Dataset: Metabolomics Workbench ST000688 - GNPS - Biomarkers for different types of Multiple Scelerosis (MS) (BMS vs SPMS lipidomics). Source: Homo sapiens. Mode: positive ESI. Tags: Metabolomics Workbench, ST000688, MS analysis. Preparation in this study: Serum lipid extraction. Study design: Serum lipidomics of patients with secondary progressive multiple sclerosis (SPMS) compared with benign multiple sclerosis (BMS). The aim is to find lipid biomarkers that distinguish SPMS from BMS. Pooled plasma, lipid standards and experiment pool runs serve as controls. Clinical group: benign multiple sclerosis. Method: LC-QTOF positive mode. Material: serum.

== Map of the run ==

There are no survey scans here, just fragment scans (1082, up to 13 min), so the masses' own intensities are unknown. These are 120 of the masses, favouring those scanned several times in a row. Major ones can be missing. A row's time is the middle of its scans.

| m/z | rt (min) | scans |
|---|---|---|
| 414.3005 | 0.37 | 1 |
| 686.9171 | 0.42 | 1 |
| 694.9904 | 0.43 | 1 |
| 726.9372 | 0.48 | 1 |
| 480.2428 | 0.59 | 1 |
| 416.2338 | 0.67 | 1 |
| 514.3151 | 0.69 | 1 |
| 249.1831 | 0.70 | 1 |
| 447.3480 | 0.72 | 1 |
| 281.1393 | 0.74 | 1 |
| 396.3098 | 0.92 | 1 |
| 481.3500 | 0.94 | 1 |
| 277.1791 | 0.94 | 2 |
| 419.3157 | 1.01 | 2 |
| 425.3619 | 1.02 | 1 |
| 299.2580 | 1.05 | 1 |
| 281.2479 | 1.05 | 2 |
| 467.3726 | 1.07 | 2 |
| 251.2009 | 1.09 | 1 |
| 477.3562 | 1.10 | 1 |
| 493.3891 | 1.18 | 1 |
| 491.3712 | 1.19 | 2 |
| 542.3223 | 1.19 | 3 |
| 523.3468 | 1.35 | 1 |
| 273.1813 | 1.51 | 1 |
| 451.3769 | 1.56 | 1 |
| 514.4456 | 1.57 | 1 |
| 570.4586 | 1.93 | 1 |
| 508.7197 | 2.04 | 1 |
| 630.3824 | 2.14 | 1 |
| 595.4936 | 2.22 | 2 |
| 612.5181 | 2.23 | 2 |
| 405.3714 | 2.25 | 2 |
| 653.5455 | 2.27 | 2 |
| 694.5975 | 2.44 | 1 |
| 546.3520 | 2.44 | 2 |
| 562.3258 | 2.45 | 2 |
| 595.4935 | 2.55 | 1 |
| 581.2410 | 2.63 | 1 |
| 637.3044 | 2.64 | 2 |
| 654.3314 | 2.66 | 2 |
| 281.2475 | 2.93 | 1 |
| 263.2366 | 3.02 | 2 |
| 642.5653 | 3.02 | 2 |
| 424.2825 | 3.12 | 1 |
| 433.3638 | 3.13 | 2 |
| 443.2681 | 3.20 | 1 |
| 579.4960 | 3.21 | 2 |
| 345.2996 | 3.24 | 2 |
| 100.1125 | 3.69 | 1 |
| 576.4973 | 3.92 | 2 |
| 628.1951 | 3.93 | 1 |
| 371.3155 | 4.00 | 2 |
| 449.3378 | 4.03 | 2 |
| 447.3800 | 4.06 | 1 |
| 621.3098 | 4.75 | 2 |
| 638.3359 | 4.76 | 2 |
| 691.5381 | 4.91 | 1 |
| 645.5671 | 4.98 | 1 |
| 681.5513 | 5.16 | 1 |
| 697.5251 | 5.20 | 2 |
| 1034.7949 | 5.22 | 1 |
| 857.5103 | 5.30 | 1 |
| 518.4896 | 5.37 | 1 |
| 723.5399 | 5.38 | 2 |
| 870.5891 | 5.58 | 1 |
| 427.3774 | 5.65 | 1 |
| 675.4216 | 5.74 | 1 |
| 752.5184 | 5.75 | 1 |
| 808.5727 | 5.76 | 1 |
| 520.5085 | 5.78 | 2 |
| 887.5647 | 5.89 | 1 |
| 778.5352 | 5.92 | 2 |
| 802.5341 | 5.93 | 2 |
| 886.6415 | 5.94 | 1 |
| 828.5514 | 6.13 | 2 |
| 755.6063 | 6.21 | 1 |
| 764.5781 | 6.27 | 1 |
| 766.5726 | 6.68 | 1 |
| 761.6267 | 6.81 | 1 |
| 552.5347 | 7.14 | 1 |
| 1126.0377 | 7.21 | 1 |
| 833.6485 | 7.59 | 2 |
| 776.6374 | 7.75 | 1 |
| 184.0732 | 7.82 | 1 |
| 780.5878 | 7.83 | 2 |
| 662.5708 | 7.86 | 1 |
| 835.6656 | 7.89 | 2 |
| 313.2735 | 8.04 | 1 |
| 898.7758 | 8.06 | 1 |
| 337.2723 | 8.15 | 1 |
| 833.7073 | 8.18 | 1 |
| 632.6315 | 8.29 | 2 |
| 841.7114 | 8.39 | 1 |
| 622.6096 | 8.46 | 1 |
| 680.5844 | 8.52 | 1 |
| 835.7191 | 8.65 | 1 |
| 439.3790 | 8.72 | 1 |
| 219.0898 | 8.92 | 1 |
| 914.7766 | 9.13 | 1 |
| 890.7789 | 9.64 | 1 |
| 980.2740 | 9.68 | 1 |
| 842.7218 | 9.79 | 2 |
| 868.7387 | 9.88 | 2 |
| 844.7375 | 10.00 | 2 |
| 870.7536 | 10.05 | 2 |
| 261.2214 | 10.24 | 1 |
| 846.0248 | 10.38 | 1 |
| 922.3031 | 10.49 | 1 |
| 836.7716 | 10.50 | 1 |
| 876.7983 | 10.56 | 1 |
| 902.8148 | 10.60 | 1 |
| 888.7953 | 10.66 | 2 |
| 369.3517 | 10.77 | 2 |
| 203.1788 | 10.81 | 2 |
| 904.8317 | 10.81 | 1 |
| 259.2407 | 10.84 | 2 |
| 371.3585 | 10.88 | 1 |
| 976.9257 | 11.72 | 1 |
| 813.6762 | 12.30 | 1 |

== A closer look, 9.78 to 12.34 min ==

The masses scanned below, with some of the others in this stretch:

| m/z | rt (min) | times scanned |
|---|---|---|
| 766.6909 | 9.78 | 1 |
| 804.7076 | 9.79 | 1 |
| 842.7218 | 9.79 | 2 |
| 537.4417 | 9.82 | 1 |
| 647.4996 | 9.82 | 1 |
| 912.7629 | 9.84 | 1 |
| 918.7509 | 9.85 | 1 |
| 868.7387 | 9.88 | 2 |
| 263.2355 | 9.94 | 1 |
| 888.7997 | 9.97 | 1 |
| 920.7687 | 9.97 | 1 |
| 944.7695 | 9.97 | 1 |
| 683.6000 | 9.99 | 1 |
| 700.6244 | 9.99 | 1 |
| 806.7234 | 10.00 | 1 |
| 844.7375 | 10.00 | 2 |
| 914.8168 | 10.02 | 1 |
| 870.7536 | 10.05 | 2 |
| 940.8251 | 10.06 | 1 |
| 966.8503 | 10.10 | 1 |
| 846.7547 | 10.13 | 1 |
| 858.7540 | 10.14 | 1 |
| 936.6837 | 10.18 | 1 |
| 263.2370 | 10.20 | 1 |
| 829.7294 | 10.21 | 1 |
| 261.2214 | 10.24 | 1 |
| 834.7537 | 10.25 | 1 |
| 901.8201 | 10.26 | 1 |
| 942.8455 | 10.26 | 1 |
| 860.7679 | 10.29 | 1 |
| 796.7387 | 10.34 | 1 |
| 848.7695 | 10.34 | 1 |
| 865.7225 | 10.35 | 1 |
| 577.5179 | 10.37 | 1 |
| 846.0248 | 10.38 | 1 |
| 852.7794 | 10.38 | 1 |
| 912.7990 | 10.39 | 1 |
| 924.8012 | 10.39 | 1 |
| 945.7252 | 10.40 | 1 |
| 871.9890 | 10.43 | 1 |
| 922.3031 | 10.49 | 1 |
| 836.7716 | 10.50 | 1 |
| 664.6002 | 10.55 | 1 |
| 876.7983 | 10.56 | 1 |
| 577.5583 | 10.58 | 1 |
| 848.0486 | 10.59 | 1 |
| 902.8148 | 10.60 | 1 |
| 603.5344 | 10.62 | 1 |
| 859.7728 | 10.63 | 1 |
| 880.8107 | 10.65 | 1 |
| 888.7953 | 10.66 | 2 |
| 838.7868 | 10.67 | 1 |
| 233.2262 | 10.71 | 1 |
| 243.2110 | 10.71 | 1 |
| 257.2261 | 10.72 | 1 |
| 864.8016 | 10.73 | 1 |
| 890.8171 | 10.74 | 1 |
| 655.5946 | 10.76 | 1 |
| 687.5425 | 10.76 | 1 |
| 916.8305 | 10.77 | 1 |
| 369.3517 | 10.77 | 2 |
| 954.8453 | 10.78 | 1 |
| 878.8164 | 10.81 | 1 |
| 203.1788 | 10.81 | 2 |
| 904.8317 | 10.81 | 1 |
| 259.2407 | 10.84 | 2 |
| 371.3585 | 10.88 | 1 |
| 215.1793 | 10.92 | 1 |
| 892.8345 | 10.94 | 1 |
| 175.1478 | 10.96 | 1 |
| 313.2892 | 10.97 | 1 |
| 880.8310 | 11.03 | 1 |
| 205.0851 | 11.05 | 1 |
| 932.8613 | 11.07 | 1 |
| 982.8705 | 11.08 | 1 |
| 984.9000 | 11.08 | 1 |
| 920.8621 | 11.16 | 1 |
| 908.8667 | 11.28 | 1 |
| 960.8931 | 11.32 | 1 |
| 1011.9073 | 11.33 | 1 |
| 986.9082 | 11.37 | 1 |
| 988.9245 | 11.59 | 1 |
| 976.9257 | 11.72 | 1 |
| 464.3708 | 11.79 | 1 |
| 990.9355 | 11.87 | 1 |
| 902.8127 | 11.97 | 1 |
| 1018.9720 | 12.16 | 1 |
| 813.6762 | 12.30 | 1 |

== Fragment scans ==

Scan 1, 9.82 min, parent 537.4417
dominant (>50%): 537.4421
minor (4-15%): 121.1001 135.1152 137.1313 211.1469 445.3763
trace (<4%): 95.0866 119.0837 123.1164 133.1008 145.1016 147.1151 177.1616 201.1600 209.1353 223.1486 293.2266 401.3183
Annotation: Low-mass fragments fit 145.1016 C11H13+, 133.1008 C10H13+, 123.1164 C9H15+.

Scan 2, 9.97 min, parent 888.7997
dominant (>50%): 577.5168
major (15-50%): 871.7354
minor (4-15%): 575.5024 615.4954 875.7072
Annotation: Likely formula C56H102O6 ([M+NH4]+, ion C56H106NO6+). Confidence 0.90.
Peak formulas, by exact mass: 575.5024: C37H67O4+ | 577.5168: C37H69O4+

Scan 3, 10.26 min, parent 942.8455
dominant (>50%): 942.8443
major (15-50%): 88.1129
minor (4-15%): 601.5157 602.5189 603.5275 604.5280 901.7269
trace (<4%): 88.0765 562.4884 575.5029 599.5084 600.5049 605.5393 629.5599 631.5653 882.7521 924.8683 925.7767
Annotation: The ion is C60H112NO6+. Confidence 0.92. Likely class: Glycerolipids.
Peak formulas, by exact mass: 575.5029: C37H67O4+ | 601.5157: C39H69O4+ | 604.5280: C38H70NO4+ | 631.5653: C41H75O4+ | 942.8443: C60H112NO6+ (precursor)

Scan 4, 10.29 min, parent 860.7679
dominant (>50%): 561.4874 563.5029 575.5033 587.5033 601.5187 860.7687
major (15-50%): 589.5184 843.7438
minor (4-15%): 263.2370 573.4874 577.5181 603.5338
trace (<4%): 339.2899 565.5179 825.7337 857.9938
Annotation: Lipid: TG 51:3 (C54H98O6, [M+NH4]+).
Peak formulas, by exact mass: 263.2370: C18H31O+ | 561.4874: C36H65O4+ | 563.5029: C36H67O4+ | 573.4874: C37H65O4+ | 575.5033: C37H67O4+ | 577.5181: C37H69O4+ | 587.5033: C38H67O4+ | 589.5184: C38H69O4+ | 601.5187: C39H69O4+ | 603.5338: C39H71O4+ | 843.7438: C54H99O6+ | 860.7687: C54H102NO6+ (precursor)

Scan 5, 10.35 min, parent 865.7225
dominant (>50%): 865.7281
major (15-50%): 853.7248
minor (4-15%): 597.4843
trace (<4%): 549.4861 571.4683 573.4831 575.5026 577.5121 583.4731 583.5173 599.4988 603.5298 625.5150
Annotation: Comes out with scan 4, and together they fit one molecule, C54H98O6, as [M+NH4]+ there and [M+Na]+ here. The ion is then C54H98NaO6+.
Peak formulas, by exact mass: 577.5121: C35H70NaO4+ | 865.7281: C54H98NaO6+ (precursor)

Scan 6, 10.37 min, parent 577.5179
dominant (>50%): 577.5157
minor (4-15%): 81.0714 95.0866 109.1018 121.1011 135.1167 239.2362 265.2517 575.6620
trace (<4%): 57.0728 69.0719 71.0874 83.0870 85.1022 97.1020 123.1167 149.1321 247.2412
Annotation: The ion is C37H69O4+. Confidence 1.00. Likely class: Glycerolipids.
Peak formulas, by exact mass: 85.1022: C6H13+ | 95.0866: C7H11+ | 97.1020: C7H13+ | 109.1018: C8H13+ | 121.1011: C9H13+ | 123.1167: C9H15+ | 135.1167: C10H15+ | 149.1321: C11H17+ | 239.2362: C16H31O+ | 247.2412: C18H31+ | 265.2517: C18H33O+ | 577.5157: C37H69O4+ (precursor)

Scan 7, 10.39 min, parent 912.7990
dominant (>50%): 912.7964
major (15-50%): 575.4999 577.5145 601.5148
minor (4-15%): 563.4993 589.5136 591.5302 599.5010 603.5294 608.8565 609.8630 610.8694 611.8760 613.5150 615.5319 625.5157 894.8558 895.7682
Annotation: [M+NH4]+ of TG 55:5, C58H102O6 (rule-based lipid annotation).
Peak formulas, by exact mass: 563.4993: C36H67O4+ | 575.4999: C37H67O4+ | 577.5145: C37H69O4+ | 591.5302: C38H71O4+ | 599.5010: C39H67O4+ | 601.5148: C39H69O4+ | 613.5150: C40H69O4+ | 615.5319: C40H71O4+ | 625.5157: C41H69O4+ | 895.7682: C58H103O6+ | 912.7964: C58H106NO6+ (precursor)

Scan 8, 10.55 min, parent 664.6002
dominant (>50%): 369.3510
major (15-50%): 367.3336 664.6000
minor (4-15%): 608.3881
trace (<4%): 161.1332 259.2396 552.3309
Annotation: Lipid: CE 18:3 (C45H74O2, [M+NH4]+).
Peak formulas, by exact mass: 367.3336: C27H43+ | 369.3510: C27H45+ | 664.6000: C45H78NO2+ (precursor)

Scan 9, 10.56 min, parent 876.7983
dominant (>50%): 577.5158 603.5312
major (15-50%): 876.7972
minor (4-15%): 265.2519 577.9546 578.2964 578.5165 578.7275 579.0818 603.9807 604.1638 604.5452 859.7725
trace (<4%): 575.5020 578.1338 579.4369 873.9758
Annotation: Level 3: TG 52:2 | C55H102O6 | [M+NH4]+.
Peak formulas, by exact mass: 265.2519: C18H33O+ | 577.5158: C37H69O4+ | 603.5312: C39H71O4+ | 859.7725: C55H103O6+ | 876.7972: C55H106NO6+ (precursor)

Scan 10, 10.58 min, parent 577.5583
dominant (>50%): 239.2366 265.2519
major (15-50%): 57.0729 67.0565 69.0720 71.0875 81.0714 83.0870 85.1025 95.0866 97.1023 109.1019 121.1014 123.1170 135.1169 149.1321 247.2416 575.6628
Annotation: Low-mass fragments fit 149.1321 C11H17+, 135.1169 C10H15+, 123.1170 C9H15+, 121.1014 C9H13+, 109.1019 C8H13+, 97.1023 C7H13+, 95.0866 C7H11+.

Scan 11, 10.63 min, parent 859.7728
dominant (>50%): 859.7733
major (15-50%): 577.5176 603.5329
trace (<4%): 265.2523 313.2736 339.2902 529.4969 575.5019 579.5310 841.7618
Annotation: Comes out with scan 9, and the two masses fit one molecule, C55H102O6, as [M+NH4]+ there and [M+H]+ here. The ion is then C55H103O6+.
Peak formulas, by exact mass: 265.2523: C18H33O+ | 313.2736: C19H37O3+ | 529.4969: C36H65O2+ | 575.5019: C37H67O4+ | 577.5176: C37H69O4+ | 579.5310: C37H71O4+ | 603.5329: C39H71O4+ | 841.7618: C55H101O5+ | 859.7733: C55H103O6+ (precursor)

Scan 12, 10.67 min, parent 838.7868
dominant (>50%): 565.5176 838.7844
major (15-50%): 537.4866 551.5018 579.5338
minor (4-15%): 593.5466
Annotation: [M+NH4]+ of TG 49:0, C52H100O6 (rule-based lipid annotation). Only the total of carbons and double bonds is known.
Peak formulas, by exact mass: 537.4866: C34H65O4+ | 551.5018: C35H67O4+ | 565.5176: C36H69O4+ | 579.5338: C37H71O4+ | 593.5466: C38H73O4+ | 838.7844: C52H104NO6+ (precursor)

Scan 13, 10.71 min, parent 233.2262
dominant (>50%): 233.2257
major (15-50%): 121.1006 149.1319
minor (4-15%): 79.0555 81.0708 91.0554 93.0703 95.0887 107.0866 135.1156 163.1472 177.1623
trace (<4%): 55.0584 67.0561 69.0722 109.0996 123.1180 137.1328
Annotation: The ion is C17H29+. Confidence 1.00.
Peak formulas, by exact mass: 81.0708: C6H9+ | 93.0703: C7H9+ | 107.0866: C8H11+ | 121.1006: C9H13+ | 135.1156: C10H15+ | 137.1328: C10H17+ | 149.1319: C11H17+ | 163.1472: C12H19+ | 233.2257: C17H29+ (precursor)

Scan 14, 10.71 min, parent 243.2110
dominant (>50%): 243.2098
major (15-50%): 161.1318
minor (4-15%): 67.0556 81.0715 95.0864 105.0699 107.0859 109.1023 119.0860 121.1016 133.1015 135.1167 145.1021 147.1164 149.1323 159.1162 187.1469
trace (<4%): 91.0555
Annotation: The ion is C18H27+. Confidence 1.00.
Peak formulas, by exact mass: 95.0864: C7H11+ | 105.0699: C8H9+ | 107.0859: C8H11+ | 119.0860: C9H11+ | 121.1016: C9H13+ | 133.1015: C10H13+ | 135.1167: C10H15+ | 145.1021: C11H13+ | 147.1164: C11H15+ | 149.1323: C11H17+ | 159.1162: C12H15+ | 161.1318: C12H17+ | 187.1469: C14H19+ | 243.2098: C18H27+ (precursor)

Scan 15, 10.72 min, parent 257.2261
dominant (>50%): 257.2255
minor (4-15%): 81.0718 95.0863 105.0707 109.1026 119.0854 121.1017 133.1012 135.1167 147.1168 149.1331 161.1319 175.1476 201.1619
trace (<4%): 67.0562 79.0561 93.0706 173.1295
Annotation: The ion is C19H29+. Confidence 1.00. Likely class: Steroids and steroid derivatives.
Peak formulas, by exact mass: 93.0706: C7H9+ | 95.0863: C7H11+ | 105.0707: C8H9+ | 119.0854: C9H11+ | 121.1017: C9H13+ | 133.1012: C10H13+ | 135.1167: C10H15+ | 147.1168: C11H15+ | 149.1331: C11H17+ | 161.1319: C12H17+ | 175.1476: C13H19+ | 257.2255: C19H29+ (precursor)
Candidates, with the chance of each: 17% Androstane-3,17-diol, CC12CCC3C(CCC4CC(O)CCC43C)C1CCC2O as [M+H-2H2O]+ | 9% CC12CCCC1C1CC=C3CC(O)CCC3(C)C1CC2 as [M+H-H2O]+ | 9% CC12CCCC=C1CCC1C2CCC2(C)C(O)CCC12 as [M+H-H2O]+ | 65% something else

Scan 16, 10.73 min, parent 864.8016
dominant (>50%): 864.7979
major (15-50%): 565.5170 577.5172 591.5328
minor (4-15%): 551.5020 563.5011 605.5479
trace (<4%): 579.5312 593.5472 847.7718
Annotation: [M+NH4]+ of TG 51:1, C54H102O6 (rule-based lipid annotation). Sum composition; the individual chains are not resolved.
Peak formulas, by exact mass: 551.5020: C35H67O4+ | 563.5011: C36H67O4+ | 565.5170: C36H69O4+ | 577.5172: C37H69O4+ | 579.5312: C37H71O4+ | 591.5328: C38H71O4+ | 605.5479: C39H73O4+ | 864.7979: C54H106NO6+ (precursor)

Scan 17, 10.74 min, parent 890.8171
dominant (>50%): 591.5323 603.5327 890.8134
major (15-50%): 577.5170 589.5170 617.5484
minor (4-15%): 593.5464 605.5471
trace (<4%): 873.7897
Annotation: triacylglycerol; TG 53:2; C56H104O6; [M+NH4]+.
Peak formulas, by exact mass: 577.5170: C37H69O4+ | 589.5170: C38H69O4+ | 591.5323: C38H71O4+ | 593.5464: C38H73O4+ | 603.5327: C39H71O4+ | 605.5471: C39H73O4+ | 617.5484: C40H73O4+ | 873.7897: C56H105O6+ | 890.8134: C56H108NO6+ (precursor)

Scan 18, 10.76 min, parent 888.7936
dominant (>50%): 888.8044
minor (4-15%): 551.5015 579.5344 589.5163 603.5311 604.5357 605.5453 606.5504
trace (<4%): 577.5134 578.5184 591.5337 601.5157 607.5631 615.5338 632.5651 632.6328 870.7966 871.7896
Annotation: Likely formula C56H102O6 ([M+NH4]+, ion C56H106NO6+). Confidence 0.94. Likely class: Glycerolipids.
Peak formulas, by exact mass: 551.5015: C35H67O4+ | 579.5344: C37H71O4+ | 589.5163: C38H69O4+ | 591.5337: C38H71O4+ | 601.5157: C39H69O4+ | 603.5311: C39H71O4+ | 605.5453: C39H73O4+ | 607.5631: C39H75O4+ | 615.5338: C40H71O4+ | 632.5651: C40H74NO4+ | 632.6328: C42H82NO2+ | 888.8044: C56H106NO6+ (precursor)

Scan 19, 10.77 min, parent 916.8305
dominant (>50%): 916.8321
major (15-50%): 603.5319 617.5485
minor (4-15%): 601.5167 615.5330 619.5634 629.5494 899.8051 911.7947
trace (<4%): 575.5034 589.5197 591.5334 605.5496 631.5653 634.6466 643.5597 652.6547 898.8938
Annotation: Lipid: TG 55:3 (C58H106O6, [M+NH4]+). Sum composition; the individual chains are not resolved.
Peak formulas, by exact mass: 589.5197: C38H69O4+ | 591.5334: C38H71O4+ | 601.5167: C39H69O4+ | 603.5319: C39H71O4+ | 615.5330: C40H71O4+ | 617.5485: C40H73O4+ | 619.5634: C40H75O4+ | 629.5494: C41H73O4+ | 634.6466: C42H84NO2+ | 899.8051: C58H107O6+ | 916.8321: C58H110NO6+ (precursor)

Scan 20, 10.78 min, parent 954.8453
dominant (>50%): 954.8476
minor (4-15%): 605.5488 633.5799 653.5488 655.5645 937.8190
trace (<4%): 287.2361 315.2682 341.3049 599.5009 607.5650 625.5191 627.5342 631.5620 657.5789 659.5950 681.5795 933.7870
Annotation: [M+NH4]+ of TG 58:5, C61H108O6 (rule-based lipid annotation).
Peak formulas, by exact mass: 287.2361: C20H31O+ | 315.2682: C22H35O+ | 341.3049: C21H41O3+ | 599.5009: C39H67O4+ | 605.5488: C39H73O4+ | 607.5650: C39H75O4+ | 625.5191: C41H69O4+ | 627.5342: C41H71O4+ | 631.5620: C41H75O4+ | 633.5799: C41H77O4+ | 653.5488: C43H73O4+ | 655.5645: C43H75O4+ | 657.5789: C43H77O4+ | 659.5950: C43H79O4+ | 681.5795: C45H77O4+ | 937.8190: C61H109O6+ | 954.8476: C61H112NO6+ (precursor)

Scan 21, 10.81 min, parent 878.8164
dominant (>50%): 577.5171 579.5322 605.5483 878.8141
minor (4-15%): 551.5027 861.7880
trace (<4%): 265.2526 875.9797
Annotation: [M+NH4]+ of TG 52:1, C55H104O6 (rule-based lipid annotation).
Peak formulas, by exact mass: 551.5027: C35H67O4+ | 577.5171: C37H69O4+ | 579.5322: C37H71O4+ | 605.5483: C39H73O4+ | 861.7880: C55H105O6+ | 878.8141: C55H108NO6+ (precursor)

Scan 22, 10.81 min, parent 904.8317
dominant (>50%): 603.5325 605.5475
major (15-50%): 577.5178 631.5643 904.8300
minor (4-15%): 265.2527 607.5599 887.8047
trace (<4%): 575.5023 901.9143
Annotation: triacylglycerol; TG 54:2; C57H106O6; [M+NH4]+.
Peak formulas, by exact mass: 265.2527: C18H33O+ | 577.5178: C37H69O4+ | 603.5325: C39H71O4+ | 605.5475: C39H73O4+ | 631.5643: C41H75O4+ | 887.8047: C57H107O6+ | 904.8300: C57H110NO6+ (precursor)

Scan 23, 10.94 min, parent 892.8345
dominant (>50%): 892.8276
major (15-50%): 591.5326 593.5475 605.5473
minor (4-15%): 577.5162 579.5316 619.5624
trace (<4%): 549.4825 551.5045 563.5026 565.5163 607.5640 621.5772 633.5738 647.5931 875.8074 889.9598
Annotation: [M+NH4]+ of TG 53:1, C56H106O6 (rule-based lipid annotation).
Peak formulas, by exact mass: 563.5026: C36H67O4+ | 565.5163: C36H69O4+ | 577.5162: C37H69O4+ | 579.5316: C37H71O4+ | 591.5326: C38H71O4+ | 593.5475: C38H73O4+ | 605.5473: C39H73O4+ | 607.5640: C39H75O4+ | 619.5624: C40H75O4+ | 621.5772: C40H77O4+ | 647.5931: C42H79O4+ | 892.8276: C56H110NO6+ (precursor)

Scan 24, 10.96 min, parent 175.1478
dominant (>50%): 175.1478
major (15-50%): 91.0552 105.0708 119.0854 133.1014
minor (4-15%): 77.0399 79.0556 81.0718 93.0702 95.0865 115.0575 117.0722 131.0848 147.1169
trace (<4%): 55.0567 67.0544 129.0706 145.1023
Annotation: The ion is C13H19+. Confidence 1.00.
Peak formulas, by exact mass: 67.0544: C5H7+ | 91.0552: C7H7+ | 93.0702: C7H9+ | 95.0865: C7H11+ | 105.0708: C8H9+ | 119.0854: C9H11+ | 131.0848: C10H11+ | 133.1014: C10H13+ | 147.1169: C11H15+ | 175.1478: C13H19+ (precursor)

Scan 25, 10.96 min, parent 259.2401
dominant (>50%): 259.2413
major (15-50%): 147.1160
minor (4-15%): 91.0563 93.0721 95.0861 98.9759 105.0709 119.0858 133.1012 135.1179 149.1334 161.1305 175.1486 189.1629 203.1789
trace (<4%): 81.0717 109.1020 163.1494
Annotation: The ion is C19H31+. Confidence 0.95.
Peak formulas, by exact mass: 95.0861: C7H11+ | 105.0709: C8H9+ | 109.1020: C8H13+ | 119.0858: C9H11+ | 133.1012: C10H13+ | 147.1160: C11H15+ | 149.1334: C11H17+ | 175.1486: C13H19+ | 189.1629: C14H21+ | 203.1789: C15H23+ | 259.2413: C19H31+ (precursor)

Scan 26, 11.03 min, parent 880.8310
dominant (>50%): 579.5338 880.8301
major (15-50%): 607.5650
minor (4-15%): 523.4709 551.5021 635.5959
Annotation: Lipid: TG 52:0 (C55H106O6, [M+NH4]+).
Peak formulas, by exact mass: 523.4709: C33H63O4+ | 551.5021: C35H67O4+ | 579.5338: C37H71O4+ | 607.5650: C39H75O4+ | 635.5959: C41H79O4+ | 880.8301: C55H110NO6+ (precursor)

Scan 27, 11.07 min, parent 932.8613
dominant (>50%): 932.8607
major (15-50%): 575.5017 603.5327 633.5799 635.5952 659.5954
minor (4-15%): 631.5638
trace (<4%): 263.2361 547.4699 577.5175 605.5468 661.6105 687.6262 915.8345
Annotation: triacylglycerol; TG 56:2; C59H110O6; [M+NH4]+.
Peak formulas, by exact mass: 263.2361: C18H31O+ | 547.4699: C35H63O4+ | 575.5017: C37H67O4+ | 577.5175: C37H69O4+ | 603.5327: C39H71O4+ | 605.5468: C39H73O4+ | 631.5638: C41H75O4+ | 633.5799: C41H77O4+ | 635.5952: C41H79O4+ | 659.5954: C43H79O4+ | 661.6105: C43H81O4+ | 687.6262: C45H83O4+ | 915.8345: C59H111O6+ | 932.8607: C59H114NO6+ (precursor)

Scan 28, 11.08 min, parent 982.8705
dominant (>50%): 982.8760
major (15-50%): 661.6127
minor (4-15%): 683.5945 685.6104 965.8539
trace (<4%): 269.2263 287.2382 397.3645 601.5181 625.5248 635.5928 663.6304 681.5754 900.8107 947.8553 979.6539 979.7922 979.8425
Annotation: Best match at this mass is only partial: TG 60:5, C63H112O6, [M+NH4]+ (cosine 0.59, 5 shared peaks).

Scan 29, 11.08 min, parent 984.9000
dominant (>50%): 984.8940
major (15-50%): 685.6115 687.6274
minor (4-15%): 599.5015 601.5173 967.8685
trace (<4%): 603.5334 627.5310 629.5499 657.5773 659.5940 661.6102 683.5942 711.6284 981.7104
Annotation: [M+NH4]+ of TG 60:4, C63H114O6 (rule-based lipid annotation). Only the total of carbons and double bonds is known.
Peak formulas, by exact mass: 599.5015: C39H67O4+ | 601.5173: C39H69O4+ | 603.5334: C39H71O4+ | 627.5310: C41H71O4+ | 629.5499: C41H73O4+ | 657.5773: C43H77O4+ | 683.5942: C45H79O4+ | 685.6115: C45H81O4+ | 687.6274: C45H83O4+ | 711.6284: C47H83O4+ | 967.8685: C63H115O6+ | 984.8940: C63H118NO6+ (precursor)

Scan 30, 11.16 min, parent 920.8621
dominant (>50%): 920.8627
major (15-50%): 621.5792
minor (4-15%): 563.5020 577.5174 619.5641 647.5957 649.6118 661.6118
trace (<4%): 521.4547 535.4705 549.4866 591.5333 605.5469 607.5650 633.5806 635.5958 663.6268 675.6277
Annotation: triacylglycerol; TG 55:1; C58H110O6; [M+NH4]+.
Peak formulas, by exact mass: 521.4547: C33H61O4+ | 535.4705: C34H63O4+ | 549.4866: C35H65O4+ | 563.5020: C36H67O4+ | 577.5174: C37H69O4+ | 591.5333: C38H71O4+ | 605.5469: C39H73O4+ | 607.5650: C39H75O4+ | 619.5641: C40H75O4+ | 621.5792: C40H77O4+ | 633.5806: C41H77O4+ | 635.5958: C41H79O4+ | 647.5957: C42H79O4+ | 649.6118: C42H81O4+ | 661.6118: C43H81O4+ | 663.6268: C43H83O4+ | 675.6277: C44H83O4+ | 920.8627: C58H114NO6+ (precursor)

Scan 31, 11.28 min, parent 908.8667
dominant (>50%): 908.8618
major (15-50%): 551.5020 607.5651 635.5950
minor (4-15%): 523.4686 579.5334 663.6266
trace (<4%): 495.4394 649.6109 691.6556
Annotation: [M+NH4]+ of TG 54:0, C57H110O6 (rule-based lipid annotation).
Peak formulas, by exact mass: 523.4686: C33H63O4+ | 551.5020: C35H67O4+ | 579.5334: C37H71O4+ | 607.5651: C39H75O4+ | 635.5950: C41H79O4+ | 663.6266: C43H83O4+ | 908.8618: C57H114NO6+ (precursor)

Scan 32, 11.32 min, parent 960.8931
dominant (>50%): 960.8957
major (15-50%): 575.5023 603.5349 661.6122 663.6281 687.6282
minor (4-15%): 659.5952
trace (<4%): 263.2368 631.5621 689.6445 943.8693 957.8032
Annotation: Level 3: TG 58:2 | C61H114O6 | [M+NH4]+.
Peak formulas, by exact mass: 575.5023: C37H67O4+ | 603.5349: C39H71O4+ | 659.5952: C43H79O4+ | 661.6122: C43H81O4+ | 663.6281: C43H83O4+ | 687.6282: C45H83O4+ | 689.6445: C45H85O4+ | 943.8693: C61H115O6+ | 960.8957: C61H118NO6+ (precursor)

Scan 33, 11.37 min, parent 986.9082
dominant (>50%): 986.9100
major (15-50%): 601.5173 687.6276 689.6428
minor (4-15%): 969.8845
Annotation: Lipid: TG 60:3 (C63H116O6, [M+NH4]+).
Peak formulas, by exact mass: 601.5173: C39H69O4+ | 687.6276: C45H83O4+ | 689.6428: C45H85O4+ | 969.8845: C63H117O6+ | 986.9100: C63H120NO6+ (precursor)

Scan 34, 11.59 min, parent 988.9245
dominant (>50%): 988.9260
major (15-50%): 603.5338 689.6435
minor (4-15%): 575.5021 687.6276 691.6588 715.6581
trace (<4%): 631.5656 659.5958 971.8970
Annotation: Lipid: TG 60:2 (C63H118O6, [M+NH4]+).
Peak formulas, by exact mass: 575.5021: C37H67O4+ | 603.5338: C39H71O4+ | 631.5656: C41H75O4+ | 659.5958: C43H79O4+ | 687.6276: C45H83O4+ | 689.6435: C45H85O4+ | 691.6588: C45H87O4+ | 715.6581: C47H87O4+ | 988.9260: C63H122NO6+ (precursor)

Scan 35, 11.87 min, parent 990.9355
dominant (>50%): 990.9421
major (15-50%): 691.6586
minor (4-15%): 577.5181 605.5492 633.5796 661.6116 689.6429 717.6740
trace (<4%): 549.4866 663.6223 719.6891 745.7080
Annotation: [M+NH4]+ of TG 60:1, C63H120O6 (rule-based lipid annotation).
Peak formulas, by exact mass: 549.4866: C35H65O4+ | 577.5181: C37H69O4+ | 605.5492: C39H73O4+ | 633.5796: C41H77O4+ | 661.6116: C43H81O4+ | 689.6429: C45H85O4+ | 691.6586: C45H87O4+ | 717.6740: C47H89O4+ | 719.6891: C47H91O4+ | 990.9421: C63H124NO6+ (precursor)

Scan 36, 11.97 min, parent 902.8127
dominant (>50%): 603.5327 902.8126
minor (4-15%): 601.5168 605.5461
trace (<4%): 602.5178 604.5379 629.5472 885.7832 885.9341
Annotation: triacylglycerol; TG 54:3; C57H104O6; [M+NH4]+.
Peak formulas, by exact mass: 601.5168: C39H69O4+ | 603.5327: C39H71O4+ | 605.5461: C39H73O4+ | 885.7832: C57H105O6+ | 902.8126: C57H108NO6+ (precursor)

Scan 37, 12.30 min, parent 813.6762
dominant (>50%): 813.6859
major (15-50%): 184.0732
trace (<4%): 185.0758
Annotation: A weak lead: SM 42:3;O2, C47H91N2O6P, [M+H]+. The selected precursor is its M+2 isotope peak. Confidence 0.54.

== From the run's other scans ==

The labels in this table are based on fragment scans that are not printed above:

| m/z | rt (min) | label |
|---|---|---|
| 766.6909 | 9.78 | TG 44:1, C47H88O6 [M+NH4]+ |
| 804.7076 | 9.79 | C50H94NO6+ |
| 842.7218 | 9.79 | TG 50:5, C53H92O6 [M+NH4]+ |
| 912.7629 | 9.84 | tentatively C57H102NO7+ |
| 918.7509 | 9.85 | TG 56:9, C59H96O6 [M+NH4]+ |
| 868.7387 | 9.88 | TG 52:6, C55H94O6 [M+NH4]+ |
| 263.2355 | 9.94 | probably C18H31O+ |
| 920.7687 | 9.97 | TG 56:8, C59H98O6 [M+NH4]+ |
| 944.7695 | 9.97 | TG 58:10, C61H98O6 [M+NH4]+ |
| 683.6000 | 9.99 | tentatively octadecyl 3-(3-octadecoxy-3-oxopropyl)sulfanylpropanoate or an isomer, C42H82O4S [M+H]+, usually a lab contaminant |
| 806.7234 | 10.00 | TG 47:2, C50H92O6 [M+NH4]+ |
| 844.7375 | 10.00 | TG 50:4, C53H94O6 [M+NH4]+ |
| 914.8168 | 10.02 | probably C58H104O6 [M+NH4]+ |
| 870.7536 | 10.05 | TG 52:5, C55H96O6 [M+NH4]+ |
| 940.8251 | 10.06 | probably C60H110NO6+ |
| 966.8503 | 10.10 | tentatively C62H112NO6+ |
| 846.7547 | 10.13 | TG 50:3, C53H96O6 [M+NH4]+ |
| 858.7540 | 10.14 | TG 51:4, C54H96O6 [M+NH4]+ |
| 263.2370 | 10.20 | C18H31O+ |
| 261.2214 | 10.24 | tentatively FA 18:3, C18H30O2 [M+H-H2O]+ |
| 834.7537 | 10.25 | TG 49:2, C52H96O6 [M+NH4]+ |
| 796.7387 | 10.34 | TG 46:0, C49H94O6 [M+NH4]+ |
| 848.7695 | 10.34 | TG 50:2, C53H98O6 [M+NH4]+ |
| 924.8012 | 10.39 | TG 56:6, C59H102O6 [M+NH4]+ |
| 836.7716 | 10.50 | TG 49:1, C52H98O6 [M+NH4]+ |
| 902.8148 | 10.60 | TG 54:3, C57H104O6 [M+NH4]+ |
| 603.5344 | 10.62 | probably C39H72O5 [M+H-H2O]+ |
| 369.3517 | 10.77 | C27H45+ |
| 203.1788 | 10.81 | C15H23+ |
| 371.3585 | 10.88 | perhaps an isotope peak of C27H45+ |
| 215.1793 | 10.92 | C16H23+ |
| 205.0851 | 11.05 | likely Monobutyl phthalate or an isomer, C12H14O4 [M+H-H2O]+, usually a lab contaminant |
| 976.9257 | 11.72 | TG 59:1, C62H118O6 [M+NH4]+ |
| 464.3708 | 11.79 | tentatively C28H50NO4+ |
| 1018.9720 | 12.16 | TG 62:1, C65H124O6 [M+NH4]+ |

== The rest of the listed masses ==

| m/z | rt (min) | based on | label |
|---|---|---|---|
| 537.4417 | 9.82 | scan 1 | unlabelled |
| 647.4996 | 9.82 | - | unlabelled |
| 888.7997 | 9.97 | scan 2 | probably C56H102O6 [M+NH4]+ |
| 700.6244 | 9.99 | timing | probably [M+NH4]+ of the molecule that gives 683.6000 (C42H82O4S), usually a lab contaminant |
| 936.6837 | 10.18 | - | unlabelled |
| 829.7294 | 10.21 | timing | probably [M+H]+ of the molecule that gives 846.7547 (TG 50:3) |
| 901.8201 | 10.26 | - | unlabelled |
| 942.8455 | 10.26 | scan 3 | C60H112NO6+ |
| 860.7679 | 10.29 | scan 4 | TG 51:3, C54H98O6 [M+NH4]+ |
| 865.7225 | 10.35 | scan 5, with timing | probably [M+Na]+ of the molecule that gives 860.7679 (TG 51:3) |
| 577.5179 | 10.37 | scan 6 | C37H69O4+ |
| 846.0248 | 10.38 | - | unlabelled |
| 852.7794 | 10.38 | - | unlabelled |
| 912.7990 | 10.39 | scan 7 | TG 55:5, C58H102O6 [M+NH4]+ |
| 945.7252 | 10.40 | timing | probably [M+K]+ of the molecule that gives 924.8012 (TG 56:6) |
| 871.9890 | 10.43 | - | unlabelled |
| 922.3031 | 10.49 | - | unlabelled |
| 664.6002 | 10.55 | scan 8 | CE 18:3, C45H74O2 [M+NH4]+ |
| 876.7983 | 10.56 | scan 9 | TG 52:2, C55H102O6 [M+NH4]+ |
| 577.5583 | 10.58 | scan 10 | unlabelled |
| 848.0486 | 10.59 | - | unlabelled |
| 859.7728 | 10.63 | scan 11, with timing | probably [M+H]+ of the molecule that gives 876.7983 (TG 52:2) |
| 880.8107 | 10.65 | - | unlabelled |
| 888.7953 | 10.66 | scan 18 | probably C56H102O6 [M+NH4]+ |
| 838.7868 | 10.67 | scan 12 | TG 49:0, C52H100O6 [M+NH4]+ |
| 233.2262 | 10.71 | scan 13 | C17H29+ |
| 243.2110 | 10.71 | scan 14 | C18H27+ |
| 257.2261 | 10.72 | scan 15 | C19H29+ |
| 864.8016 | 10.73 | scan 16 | TG 51:1, C54H102O6 [M+NH4]+ |
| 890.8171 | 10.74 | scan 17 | TG 53:2, C56H104O6 [M+NH4]+ |
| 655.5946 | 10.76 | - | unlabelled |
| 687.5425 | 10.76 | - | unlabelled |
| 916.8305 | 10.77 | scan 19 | TG 55:3, C58H106O6 [M+NH4]+ |
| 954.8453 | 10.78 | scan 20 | TG 58:5, C61H108O6 [M+NH4]+ |
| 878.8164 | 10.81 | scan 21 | TG 52:1, C55H104O6 [M+NH4]+ |
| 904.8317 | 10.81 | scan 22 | TG 54:2, C57H106O6 [M+NH4]+ |
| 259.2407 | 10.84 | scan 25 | C19H31+ |
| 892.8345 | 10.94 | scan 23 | TG 53:1, C56H106O6 [M+NH4]+ |
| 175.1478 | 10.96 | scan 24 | C13H19+ |
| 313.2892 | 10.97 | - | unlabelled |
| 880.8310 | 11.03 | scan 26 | TG 52:0, C55H106O6 [M+NH4]+ |
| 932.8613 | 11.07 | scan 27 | TG 56:2, C59H110O6 [M+NH4]+ |
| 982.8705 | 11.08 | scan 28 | unlabelled |
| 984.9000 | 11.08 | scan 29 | TG 60:4, C63H114O6 [M+NH4]+ |
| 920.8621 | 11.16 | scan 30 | TG 55:1, C58H110O6 [M+NH4]+ |
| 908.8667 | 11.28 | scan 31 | TG 54:0, C57H110O6 [M+NH4]+ |
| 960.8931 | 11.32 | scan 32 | TG 58:2, C61H114O6 [M+NH4]+ |
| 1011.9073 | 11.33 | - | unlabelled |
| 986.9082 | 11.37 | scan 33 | TG 60:3, C63H116O6 [M+NH4]+ |
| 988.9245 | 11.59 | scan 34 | TG 60:2, C63H118O6 [M+NH4]+ |
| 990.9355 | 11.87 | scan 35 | TG 60:1, C63H120O6 [M+NH4]+ |
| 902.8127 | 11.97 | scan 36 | TG 54:3, C57H104O6 [M+NH4]+ |
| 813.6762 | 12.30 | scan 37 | perhaps an isotope peak of C47H92N2O6P+ |

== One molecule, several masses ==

- At 9.99 min, 2 masses probably come from one molecule, tentatively octadecyl 3-(3-octadecoxy-3-oxopropyl)sulfanylpropanoate or an isomer (C42H82O4S), usually a lab contaminant: 683.6000 [M+H]+ and 700.6244 [M+NH4]+.
- At 10.13 min, 2 masses probably come from one molecule, TG 50:3 (C53H96O6): 846.7547 [M+NH4]+ and 829.7294 [M+H]+.
- At 10.29 min, 2 masses probably come from one molecule, TG 51:3 (C54H98O6): 860.7679 [M+NH4]+ and 865.7225 [M+Na]+.
- At 10.39 min, 2 masses probably come from one molecule, TG 56:6 (C59H102O6): 924.8012 [M+NH4]+ and 945.7252 [M+K]+.
- At 10.56 min, 2 masses probably come from one molecule, TG 52:2 (C55H102O6): 876.7983 [M+NH4]+ and 859.7728 [M+H]+.